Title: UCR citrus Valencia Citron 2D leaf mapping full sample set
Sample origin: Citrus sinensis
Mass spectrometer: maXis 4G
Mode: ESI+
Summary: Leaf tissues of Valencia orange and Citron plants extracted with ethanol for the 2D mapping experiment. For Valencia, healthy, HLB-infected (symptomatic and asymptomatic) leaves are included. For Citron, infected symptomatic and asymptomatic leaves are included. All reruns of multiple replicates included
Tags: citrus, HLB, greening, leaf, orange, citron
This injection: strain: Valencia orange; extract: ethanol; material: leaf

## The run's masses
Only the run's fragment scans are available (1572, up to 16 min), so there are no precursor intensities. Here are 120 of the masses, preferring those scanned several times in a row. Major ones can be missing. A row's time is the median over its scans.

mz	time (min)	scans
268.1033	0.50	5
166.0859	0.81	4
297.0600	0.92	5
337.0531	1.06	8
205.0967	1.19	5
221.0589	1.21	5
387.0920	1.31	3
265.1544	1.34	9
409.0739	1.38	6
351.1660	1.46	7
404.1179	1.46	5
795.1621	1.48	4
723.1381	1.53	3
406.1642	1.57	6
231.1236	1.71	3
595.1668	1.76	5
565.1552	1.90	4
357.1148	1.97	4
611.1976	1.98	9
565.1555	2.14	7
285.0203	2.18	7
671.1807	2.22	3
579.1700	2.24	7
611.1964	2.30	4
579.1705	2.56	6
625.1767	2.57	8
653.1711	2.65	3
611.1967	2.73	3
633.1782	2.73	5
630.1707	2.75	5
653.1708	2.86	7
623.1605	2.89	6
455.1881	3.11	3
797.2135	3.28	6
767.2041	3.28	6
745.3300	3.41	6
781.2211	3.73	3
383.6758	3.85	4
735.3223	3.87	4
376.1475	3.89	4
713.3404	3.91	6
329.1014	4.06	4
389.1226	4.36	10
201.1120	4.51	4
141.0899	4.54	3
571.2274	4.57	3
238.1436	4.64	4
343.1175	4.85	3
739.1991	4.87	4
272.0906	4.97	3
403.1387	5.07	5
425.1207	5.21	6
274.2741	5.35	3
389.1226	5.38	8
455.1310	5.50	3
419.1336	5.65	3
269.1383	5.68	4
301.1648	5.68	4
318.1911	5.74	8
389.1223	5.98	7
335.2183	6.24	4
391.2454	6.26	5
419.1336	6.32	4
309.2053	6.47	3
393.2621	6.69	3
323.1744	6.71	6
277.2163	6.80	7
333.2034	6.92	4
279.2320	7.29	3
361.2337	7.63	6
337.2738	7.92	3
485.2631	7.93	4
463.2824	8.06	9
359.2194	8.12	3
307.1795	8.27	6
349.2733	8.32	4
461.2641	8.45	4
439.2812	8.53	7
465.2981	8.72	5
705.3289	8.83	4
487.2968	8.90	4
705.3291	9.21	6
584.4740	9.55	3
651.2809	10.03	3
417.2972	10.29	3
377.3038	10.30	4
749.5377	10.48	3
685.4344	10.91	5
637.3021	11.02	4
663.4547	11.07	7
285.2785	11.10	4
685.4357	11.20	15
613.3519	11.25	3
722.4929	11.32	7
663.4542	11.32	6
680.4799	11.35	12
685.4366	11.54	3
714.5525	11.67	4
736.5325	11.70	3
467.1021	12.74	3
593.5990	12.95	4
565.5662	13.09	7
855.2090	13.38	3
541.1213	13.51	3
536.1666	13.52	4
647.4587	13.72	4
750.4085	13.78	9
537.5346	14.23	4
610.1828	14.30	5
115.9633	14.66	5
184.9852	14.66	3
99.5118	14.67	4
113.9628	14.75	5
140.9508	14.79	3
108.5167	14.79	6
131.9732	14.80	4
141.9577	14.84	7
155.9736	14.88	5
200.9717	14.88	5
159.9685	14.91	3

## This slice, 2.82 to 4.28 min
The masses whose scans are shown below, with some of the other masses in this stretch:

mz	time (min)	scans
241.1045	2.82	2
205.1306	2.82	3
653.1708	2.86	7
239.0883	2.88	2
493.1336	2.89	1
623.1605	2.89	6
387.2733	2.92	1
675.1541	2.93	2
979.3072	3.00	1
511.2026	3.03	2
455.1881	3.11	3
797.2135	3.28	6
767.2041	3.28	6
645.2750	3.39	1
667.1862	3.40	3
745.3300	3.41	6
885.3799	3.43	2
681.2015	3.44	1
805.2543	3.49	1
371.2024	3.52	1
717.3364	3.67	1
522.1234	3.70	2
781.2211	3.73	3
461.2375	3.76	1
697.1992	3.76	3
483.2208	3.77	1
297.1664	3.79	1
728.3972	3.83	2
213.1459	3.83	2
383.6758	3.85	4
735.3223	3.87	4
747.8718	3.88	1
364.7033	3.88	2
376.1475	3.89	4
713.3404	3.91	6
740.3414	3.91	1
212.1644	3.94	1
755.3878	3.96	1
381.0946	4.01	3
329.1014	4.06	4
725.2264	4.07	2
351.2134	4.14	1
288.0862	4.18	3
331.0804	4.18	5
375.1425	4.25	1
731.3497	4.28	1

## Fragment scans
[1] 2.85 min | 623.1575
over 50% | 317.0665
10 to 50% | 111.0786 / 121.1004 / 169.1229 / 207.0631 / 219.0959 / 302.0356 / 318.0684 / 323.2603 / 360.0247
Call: Best ion formula, uncertain: C28H31O16+. Estimated probability 0.58.
Peak assignments:
- 121.1004 = C9H13+
- 169.1229 = C10H17O2+
- 207.0631 = C11H11O4+
- 317.0665 = C16H13O7+

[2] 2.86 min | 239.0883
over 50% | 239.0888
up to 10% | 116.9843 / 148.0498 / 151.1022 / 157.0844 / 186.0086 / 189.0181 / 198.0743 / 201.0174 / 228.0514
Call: Composition C10H16NaO5+; not identified further. Another ion of the same compound would help confirm this.

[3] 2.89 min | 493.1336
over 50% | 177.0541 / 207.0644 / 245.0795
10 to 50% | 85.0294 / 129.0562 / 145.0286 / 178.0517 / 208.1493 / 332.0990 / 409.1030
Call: Best ion formula, uncertain: C23H25O12+. Estimated probability 0.90.
Peak assignments:
- 85.0294 = C4H5O2+
- 145.0286 = C9H5O2+
- 177.0541 = C10H9O3+
- 207.0644 = C11H11O4+
- 245.0795 = C14H13O4+

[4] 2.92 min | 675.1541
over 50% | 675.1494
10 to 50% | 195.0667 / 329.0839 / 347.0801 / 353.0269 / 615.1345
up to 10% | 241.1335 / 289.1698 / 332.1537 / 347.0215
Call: Best ion formula, uncertain: C29H32NaO17+. Estimated probability 0.80.

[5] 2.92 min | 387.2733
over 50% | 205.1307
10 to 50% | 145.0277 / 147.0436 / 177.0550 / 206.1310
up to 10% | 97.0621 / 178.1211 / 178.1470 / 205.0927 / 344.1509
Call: Best ion formula, uncertain: C20H36N4NaO2+. A better scan would help confirm this. Estimated probability 0.76.
Peak assignments:
- 97.0621 = C4H10NaO+
- 145.0277 = C9H5O2+
- 147.0436 = C9H7O2+
- 205.0927 = C9H14N2NaO2+
- 205.1307 = C10H18N2NaO+

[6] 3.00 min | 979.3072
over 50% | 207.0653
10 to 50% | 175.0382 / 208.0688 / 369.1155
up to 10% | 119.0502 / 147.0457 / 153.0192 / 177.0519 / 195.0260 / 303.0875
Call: Ion C45H55O24+, likely [M+H]+ of C45H54O24; structure open. Estimated probability 0.95.
Peak assignments:
- 119.0502 = C8H7O+
- 175.0382 = C10H7O3+
- 207.0653 = C11H11O4+
- 303.0875 = C16H15O6+
- 369.1155 = C17H21O9+

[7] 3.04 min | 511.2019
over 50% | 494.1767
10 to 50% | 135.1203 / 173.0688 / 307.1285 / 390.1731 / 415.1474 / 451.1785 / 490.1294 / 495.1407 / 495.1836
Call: Losses from the precursor: NH3 to 494.1767, C2H4O2 to 451.1785. Formula candidates: C22H31N4O10+ 0.19. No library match.

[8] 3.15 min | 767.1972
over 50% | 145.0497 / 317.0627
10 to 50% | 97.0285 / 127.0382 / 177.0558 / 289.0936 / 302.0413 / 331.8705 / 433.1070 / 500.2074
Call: Best ion formula, uncertain: C34H39O20+. A better scan would help confirm this. Estimated probability 0.79.
Peak assignments:
- 97.0285 = C5H5O2+
- 127.0382 = C6H7O3+
- 145.0497 = C6H9O4+
- 317.0627 = C16H13O7+

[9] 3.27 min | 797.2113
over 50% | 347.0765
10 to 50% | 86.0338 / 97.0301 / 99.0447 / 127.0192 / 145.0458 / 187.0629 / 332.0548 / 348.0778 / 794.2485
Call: Best ion formula, uncertain: C35H41O21+. Estimated probability 0.61.
Peak assignments:
- 99.0447 = C5H7O2+
- 347.0765 = C17H15O8+

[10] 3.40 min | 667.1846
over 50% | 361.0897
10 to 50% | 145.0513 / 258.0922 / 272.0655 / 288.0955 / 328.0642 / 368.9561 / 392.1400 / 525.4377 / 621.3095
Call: Best ion formula, uncertain: C30H35O17+. Estimated probability 0.83.
Peak assignments:
- 361.0897 = C18H17O8+

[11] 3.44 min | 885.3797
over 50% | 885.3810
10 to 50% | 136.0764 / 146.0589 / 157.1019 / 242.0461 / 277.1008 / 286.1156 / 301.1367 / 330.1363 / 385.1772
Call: Small ions: 157.1019 C12H13+, 136.0764 C8H10NO+. Formula: undetermined. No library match.

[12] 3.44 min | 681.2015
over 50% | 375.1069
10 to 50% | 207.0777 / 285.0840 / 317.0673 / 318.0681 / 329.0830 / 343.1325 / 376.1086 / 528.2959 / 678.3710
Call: Best ion formula, uncertain: C31H37O17+. A better scan would help confirm this. Estimated probability 0.73.
Peak assignments:
- 317.0673 = C16H13O7+
- 329.0830 = C14H17O9+
- 343.1325 = C23H19O3+
- 375.1069 = C19H19O8+

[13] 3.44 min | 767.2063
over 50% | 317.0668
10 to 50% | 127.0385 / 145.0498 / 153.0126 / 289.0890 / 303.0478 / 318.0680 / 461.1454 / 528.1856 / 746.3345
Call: Ion C34H39O20+, likely [M+H]+ of C34H38O20; structure open. A better scan would help confirm this. Estimated probability 0.78.
Peak assignments:
- 127.0385 = C6H7O3+
- 145.0498 = C6H9O4+
- 289.0890 = C12H17O8+
- 303.0478 = C15H11O7+
- 317.0668 = C16H13O7+

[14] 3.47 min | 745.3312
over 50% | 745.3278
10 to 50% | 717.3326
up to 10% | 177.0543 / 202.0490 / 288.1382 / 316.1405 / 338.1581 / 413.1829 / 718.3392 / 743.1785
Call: Losses from the precursor: CO to 717.3326. Formula candidates: C42H53N2O6S2+ 0.10. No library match.

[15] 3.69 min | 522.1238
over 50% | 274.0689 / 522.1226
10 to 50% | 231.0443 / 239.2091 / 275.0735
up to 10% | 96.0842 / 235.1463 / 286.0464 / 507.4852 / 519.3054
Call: Formula candidates: C15H30N3O13P2+ 0.10. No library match.

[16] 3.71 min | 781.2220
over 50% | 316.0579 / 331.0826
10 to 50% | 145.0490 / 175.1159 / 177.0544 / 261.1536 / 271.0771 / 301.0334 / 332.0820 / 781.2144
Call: Best ion formula, uncertain: C35H41O20+. A better scan would help confirm this. Estimated probability 0.77.
Peak assignments:
- 145.0490 = C6H9O4+
- 177.0544 = C10H9O3+
- 301.0334 = C15H9O7+
- 331.0826 = C17H15O7+
- 781.2144 = precursor

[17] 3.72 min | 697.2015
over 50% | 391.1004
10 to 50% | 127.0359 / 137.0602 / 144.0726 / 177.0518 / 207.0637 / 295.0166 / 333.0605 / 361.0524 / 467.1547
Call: Best ion formula, uncertain: C31H37O18+. A better scan would help confirm this. Estimated probability 0.78.
Peak assignments:
- 137.0602 = C8H9O2+
- 207.0637 = C11H11O4+
- 333.0605 = C16H13O8+
- 361.0524 = C17H13O9+
- 391.1004 = C19H19O9+
- 467.1547 = C22H27O11+

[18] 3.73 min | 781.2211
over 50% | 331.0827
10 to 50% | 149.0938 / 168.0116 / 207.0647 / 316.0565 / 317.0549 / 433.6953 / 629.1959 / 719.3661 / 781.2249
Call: Best ion formula, uncertain: C35H41O20+. A better scan would help confirm this. Estimated probability 0.80.
Peak assignments:
- 207.0647 = C11H11O4+
- 331.0827 = C17H15O7+
- 781.2249 = precursor

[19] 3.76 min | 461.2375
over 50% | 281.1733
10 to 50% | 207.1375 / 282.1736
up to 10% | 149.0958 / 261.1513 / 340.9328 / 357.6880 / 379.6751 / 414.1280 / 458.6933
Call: Best ion formula, uncertain: C22H37O10+. Estimated probability 0.61.
Peak assignments:
- 149.0958 = C10H13O+
- 207.1375 = C13H19O2+
- 281.1733 = C16H25O4+

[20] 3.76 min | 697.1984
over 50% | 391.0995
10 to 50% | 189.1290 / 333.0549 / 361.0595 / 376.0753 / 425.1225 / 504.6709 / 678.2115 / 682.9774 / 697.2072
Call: Best ion formula, uncertain: C31H37O18+. Estimated probability 0.79.
Peak assignments:
- 361.0595 = C10H17O14+
- 391.0995 = C19H19O9+
- 425.1225 = C23H21O8+
Structure candidates for C31H36O18 [M+H]+, most likely first:
- COc1cc(-c2oc3c(OC)c(O)c(OC)c(OC)c3c(=O)c2OC2OC(COC(=O)CC(C)(O)CC(=O)O)C(O)C(O)C2O)ccc1O, p=0.14
- none of these, p=0.86

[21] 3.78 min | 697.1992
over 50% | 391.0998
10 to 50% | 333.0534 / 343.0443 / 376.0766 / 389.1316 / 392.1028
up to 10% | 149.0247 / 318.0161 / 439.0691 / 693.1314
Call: Best ion formula, uncertain: C31H37O18+. Estimated probability 0.83.
Peak assignments:
- 343.0443 = C17H11O8+
- 391.0998 = C19H19O9+
- 439.0691 = C15H19O15+
Structure candidates for C31H36O18 [M+H]+, most likely first:
- COc1cc(-c2oc3c(OC)c(O)c(OC)c(OC)c3c(=O)c2OC2OC(COC(=O)CC(C)(O)CC(=O)O)C(O)C(O)C2O)ccc1O, p=0.21
- none of these, p=0.79

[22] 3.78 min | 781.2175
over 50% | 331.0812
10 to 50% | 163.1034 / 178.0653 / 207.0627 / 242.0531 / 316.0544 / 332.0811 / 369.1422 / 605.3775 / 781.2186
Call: Best ion formula, uncertain: C35H41O20+. A better scan would help confirm this. Estimated probability 0.80.
Peak assignments:
- 331.0812 = C17H15O7+
- 781.2186 = precursor

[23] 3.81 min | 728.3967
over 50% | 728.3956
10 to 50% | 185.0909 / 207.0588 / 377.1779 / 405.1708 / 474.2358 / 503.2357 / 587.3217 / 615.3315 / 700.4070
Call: Best ion formula, uncertain: C36H54N7O9+. Estimated probability 0.58.
Peak assignments:
- 185.0909 = C8H13N2O3+
- 503.2357 = C26H35N2O8+
- 615.3315 = C34H43N6O5+
- 728.3956 = precursor
Structure candidates for C36H53N7O9 [M+H]+, most likely first:
- CC(C)CC1NC(=O)C(Cc2ccc(O)cc2)NC(=O)CNC(=O)C(CO)NC(=O)C2CCCN2C(=O)C2CCCN2C(=O)C(CC(C)C)NC1=O, p=0.20
- Citrusin III, CC(C)CC1NC(=O)C2CCCN2C(=O)C(CO)NC(=O)CNC(=O)C(Cc2ccc(O)cc2)NC(=O)C2CCCN2C(=O)C(CC(C)C)NC1=O, p=0.13
- none of these, p=0.67

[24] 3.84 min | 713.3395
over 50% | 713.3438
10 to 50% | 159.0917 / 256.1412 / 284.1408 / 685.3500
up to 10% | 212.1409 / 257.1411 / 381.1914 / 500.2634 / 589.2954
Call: Ion C37H45N8O7+, likely [M+H]+ of C37H44N8O7; structure open. Estimated probability 0.92. Likely class: Carboxylic acids and derivatives. A better scan would help confirm this.
Peak assignments:
- 159.0917 = C10H11N2+
- 713.3438 = precursor
Structure candidates for C37H44N8O7 [M+H]+, most likely first:
- CC1NC(=O)CNC(=O)CNC(=O)C(Cc2ccccc2)NC(=O)C(Cc2c[nH]c3ccccc23)NC(=O)C2CCCN2C(=O)C2CCCN2C1=O (in silico), p=0.19
- none of these, p=0.81

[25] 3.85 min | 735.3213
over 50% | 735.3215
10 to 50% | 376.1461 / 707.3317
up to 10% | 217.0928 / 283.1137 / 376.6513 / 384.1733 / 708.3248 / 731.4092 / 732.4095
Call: Appears at about the same time as scan 24, and together they fit one molecule, C37H44N8O7, as [M+H]+ there and [M+Na]+ here. That would make the ion C37H44N8NaO7+.

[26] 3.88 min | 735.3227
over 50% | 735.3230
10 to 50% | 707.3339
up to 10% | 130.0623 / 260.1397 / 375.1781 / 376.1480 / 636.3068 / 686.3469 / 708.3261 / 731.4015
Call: Elutes with scan 24, and together they fit one molecule, C37H44N8O7, as [M+H]+ there and [M+Na]+ here. That would make the ion C37H44N8NaO7+.
Peak assignments:
- 130.0623 = C7H9NNa+
- 735.3230 = precursor

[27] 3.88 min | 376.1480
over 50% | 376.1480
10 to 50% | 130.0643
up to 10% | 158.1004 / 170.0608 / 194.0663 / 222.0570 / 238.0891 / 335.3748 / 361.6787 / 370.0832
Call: Formula: undetermined. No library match.

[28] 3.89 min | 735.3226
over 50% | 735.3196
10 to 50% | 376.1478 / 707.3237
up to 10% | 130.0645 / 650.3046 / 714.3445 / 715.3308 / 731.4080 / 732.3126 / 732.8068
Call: Appears at about the same time as scan 24, and together they fit one molecule, C37H44N8O7, as [M+H]+ there and [M+Na]+ here. So this ion is probably C37H44N8NaO7+.
Peak assignments:
- 130.0645 = C9H8N+
- 707.3237 = C36H44N8NaO6+ (loss of CO)
- 735.3196 = precursor

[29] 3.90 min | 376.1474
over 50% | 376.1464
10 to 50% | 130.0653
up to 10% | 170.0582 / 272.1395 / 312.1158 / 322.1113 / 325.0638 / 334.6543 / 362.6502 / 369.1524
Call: Best ion formula, uncertain: C22H22N3OS+. Estimated probability 0.59.
Peak assignments:
- 130.0653 = C9H8N+
- 170.0582 = C11H8NO+
- 312.1158 = C17H18N3OS+ (loss of C5H4)
- 376.1464 = precursor

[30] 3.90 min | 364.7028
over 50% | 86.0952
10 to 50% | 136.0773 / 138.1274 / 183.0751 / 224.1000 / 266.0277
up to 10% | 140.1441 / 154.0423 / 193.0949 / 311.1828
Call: Small ions: 140.1441 C9H18N+, 138.1274 C9H16N+, 86.0952 C5H12N+. Formula: undetermined. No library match.

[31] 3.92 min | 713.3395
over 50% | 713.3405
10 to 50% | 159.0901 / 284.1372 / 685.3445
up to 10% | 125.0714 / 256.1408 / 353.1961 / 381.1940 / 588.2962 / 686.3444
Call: Best ion formula, uncertain: C37H45N8O7+. Estimated probability 0.75.
Peak assignments:
- 125.0714 = C6H9N2O+
- 159.0901 = C10H11N2+
- 256.1408 = C10H18N5O3+
- 685.3445 = C36H45N8O6+ (loss of CO)
- 713.3405 = precursor

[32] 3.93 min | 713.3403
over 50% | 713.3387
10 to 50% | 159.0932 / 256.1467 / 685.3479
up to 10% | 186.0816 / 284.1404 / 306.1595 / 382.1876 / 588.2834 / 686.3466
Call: Best ion formula, uncertain: C37H45N8O7+. A better scan would help confirm this. Estimated probability 0.74.
Peak assignments:
- 306.1595 = C19H20N3O+
- 685.3479 = C36H45N8O6+ (loss of CO)
- 713.3387 = precursor

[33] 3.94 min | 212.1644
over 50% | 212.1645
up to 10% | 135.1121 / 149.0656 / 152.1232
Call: Best ion formula, uncertain: C12H22NO2+.

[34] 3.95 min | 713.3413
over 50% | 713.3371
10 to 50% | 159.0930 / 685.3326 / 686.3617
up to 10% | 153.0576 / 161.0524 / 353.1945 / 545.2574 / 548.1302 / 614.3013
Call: Best ion formula, uncertain: C37H45N8O7+. A better scan would help confirm this. Estimated probability 0.74.

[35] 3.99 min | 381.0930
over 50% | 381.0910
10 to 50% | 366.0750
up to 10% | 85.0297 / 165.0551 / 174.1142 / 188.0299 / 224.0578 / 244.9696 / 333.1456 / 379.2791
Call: Best ion formula, uncertain: C19H18NaO7+. A better scan would help confirm this.

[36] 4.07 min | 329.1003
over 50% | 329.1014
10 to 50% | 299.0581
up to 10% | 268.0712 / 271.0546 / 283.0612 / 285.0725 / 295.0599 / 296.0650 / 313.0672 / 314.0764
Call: Ion C18H17O6+, likely [M+H]+ of C18H16O6; structure open.

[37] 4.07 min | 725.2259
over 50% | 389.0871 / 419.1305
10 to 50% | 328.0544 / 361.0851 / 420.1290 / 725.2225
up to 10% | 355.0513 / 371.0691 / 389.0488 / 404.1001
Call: Ion C33H41O18+, likely [M+H]+ of C33H40O18; structure open. A better scan would help confirm this. Estimated probability 0.73.
Peak assignments:
- 361.0851 = C25H13O3+
- 389.0488 = C18H13O10+
- 389.0871 = C19H17O9+
- 419.1305 = C21H23O9+
- 725.2225 = precursor
Structure candidates for C33H40O18 [M+H]+, most likely first:
- Natsudaidain 3-(4-O-3-hydroxy-3-methylglutaroylglucoside), COc1ccc(-c2oc3c(OC)c(OC)c(OC)c(OC)c3c(=O)c2OC2OC(CO)C(OC(=O)CC(C)(O)CC(=O)O)C(O)C2O)cc1OC, p=0.12
- COc1ccc(-c2oc3c(OC)c(OC)c(OC)c(OC)c3c(=O)c2OC2OC(COC(=O)CC(C)(O)CC(=O)O)C(O)C(O)C2O)cc1OC, p=0.10
- none of these, p=0.78

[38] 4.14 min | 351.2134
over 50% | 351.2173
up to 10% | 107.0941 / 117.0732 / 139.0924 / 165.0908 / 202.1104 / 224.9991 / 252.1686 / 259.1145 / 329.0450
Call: Best ion formula, uncertain: C20H31O5+. A better scan would help confirm this.

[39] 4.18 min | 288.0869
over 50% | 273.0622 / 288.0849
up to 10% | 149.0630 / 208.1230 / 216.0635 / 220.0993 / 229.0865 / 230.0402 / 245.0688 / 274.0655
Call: Ion C15H14NO5+, likely [M+H]+ of C15H13NO5; structure open. A better scan would help confirm this. Estimated probability 0.93.
Peak assignments:
- 216.0635 = C12H10NO3+ (loss of C3H4O2)
- 229.0865 = C14H13O3+ (loss of CHNO2)
- 288.0849 = precursor

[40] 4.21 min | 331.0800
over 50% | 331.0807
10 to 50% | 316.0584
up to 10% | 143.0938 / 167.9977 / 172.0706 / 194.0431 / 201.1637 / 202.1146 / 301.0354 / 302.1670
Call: Best ion formula, uncertain: C17H15O7+. Estimated probability 0.86. Likely class: Flavonoids.
Peak assignments:
- 301.0354 = C15H9O7+ (loss of C2H6)
- 331.0807 = precursor

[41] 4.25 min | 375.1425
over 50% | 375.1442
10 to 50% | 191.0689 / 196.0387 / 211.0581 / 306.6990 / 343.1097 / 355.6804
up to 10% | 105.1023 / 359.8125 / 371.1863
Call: Best ion formula, uncertain: C20H23O7+.

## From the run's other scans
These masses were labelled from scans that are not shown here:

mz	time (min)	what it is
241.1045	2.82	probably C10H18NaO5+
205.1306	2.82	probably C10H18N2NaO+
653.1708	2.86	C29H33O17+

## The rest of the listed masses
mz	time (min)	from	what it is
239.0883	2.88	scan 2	probably C10H16NaO5+
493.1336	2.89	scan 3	tentatively C23H25O12+
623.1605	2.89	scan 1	tentatively C28H31O16+
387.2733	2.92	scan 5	tentatively C20H36N4NaO2+
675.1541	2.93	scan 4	tentatively C29H32NaO17+
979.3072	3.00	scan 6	probably C45H54O24 [M+H]+
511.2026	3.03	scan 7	not assigned
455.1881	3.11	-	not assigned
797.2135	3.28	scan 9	tentatively C35H41O21+
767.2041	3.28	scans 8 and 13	probably C34H38O20 [M+H]+
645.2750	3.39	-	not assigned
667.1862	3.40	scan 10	tentatively C30H35O17+
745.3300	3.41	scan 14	not assigned
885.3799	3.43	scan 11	not assigned
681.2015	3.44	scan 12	tentatively C31H37O17+
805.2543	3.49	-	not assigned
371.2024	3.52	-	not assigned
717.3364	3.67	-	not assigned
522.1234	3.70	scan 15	not assigned
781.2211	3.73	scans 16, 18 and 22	tentatively C35H41O20+
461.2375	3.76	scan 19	tentatively C22H37O10+
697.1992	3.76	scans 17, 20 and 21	tentatively C31H37O18+
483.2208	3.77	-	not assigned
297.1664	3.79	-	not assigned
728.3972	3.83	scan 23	tentatively C36H54N7O9+
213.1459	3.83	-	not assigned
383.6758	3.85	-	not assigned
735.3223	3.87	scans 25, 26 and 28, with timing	probably [M+Na]+ of the molecule that gives 713.3404 (C37H44N8O7)
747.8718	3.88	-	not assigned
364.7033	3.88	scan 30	not assigned
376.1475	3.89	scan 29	tentatively C22H22N3OS+
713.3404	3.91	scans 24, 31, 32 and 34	probably C37H44N8O7 [M+H]+
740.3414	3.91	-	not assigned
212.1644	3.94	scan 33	tentatively C12H22NO2+
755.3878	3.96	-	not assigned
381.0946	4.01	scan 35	tentatively C19H18NaO7+
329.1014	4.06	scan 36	probably C18H16O6 [M+H]+
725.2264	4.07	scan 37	probably C33H40O18 [M+H]+
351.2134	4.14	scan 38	tentatively C20H31O5+
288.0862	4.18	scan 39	probably C15H13NO5 [M+H]+
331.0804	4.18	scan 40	tentatively C17H15O7+
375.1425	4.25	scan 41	tentatively C20H23O7+
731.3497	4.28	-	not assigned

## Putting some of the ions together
- At 3.91 min, 2 masses probably come from one molecule, C37H44N8O7: 713.3404 [M+H]+ and 735.3223 [M+Na]+.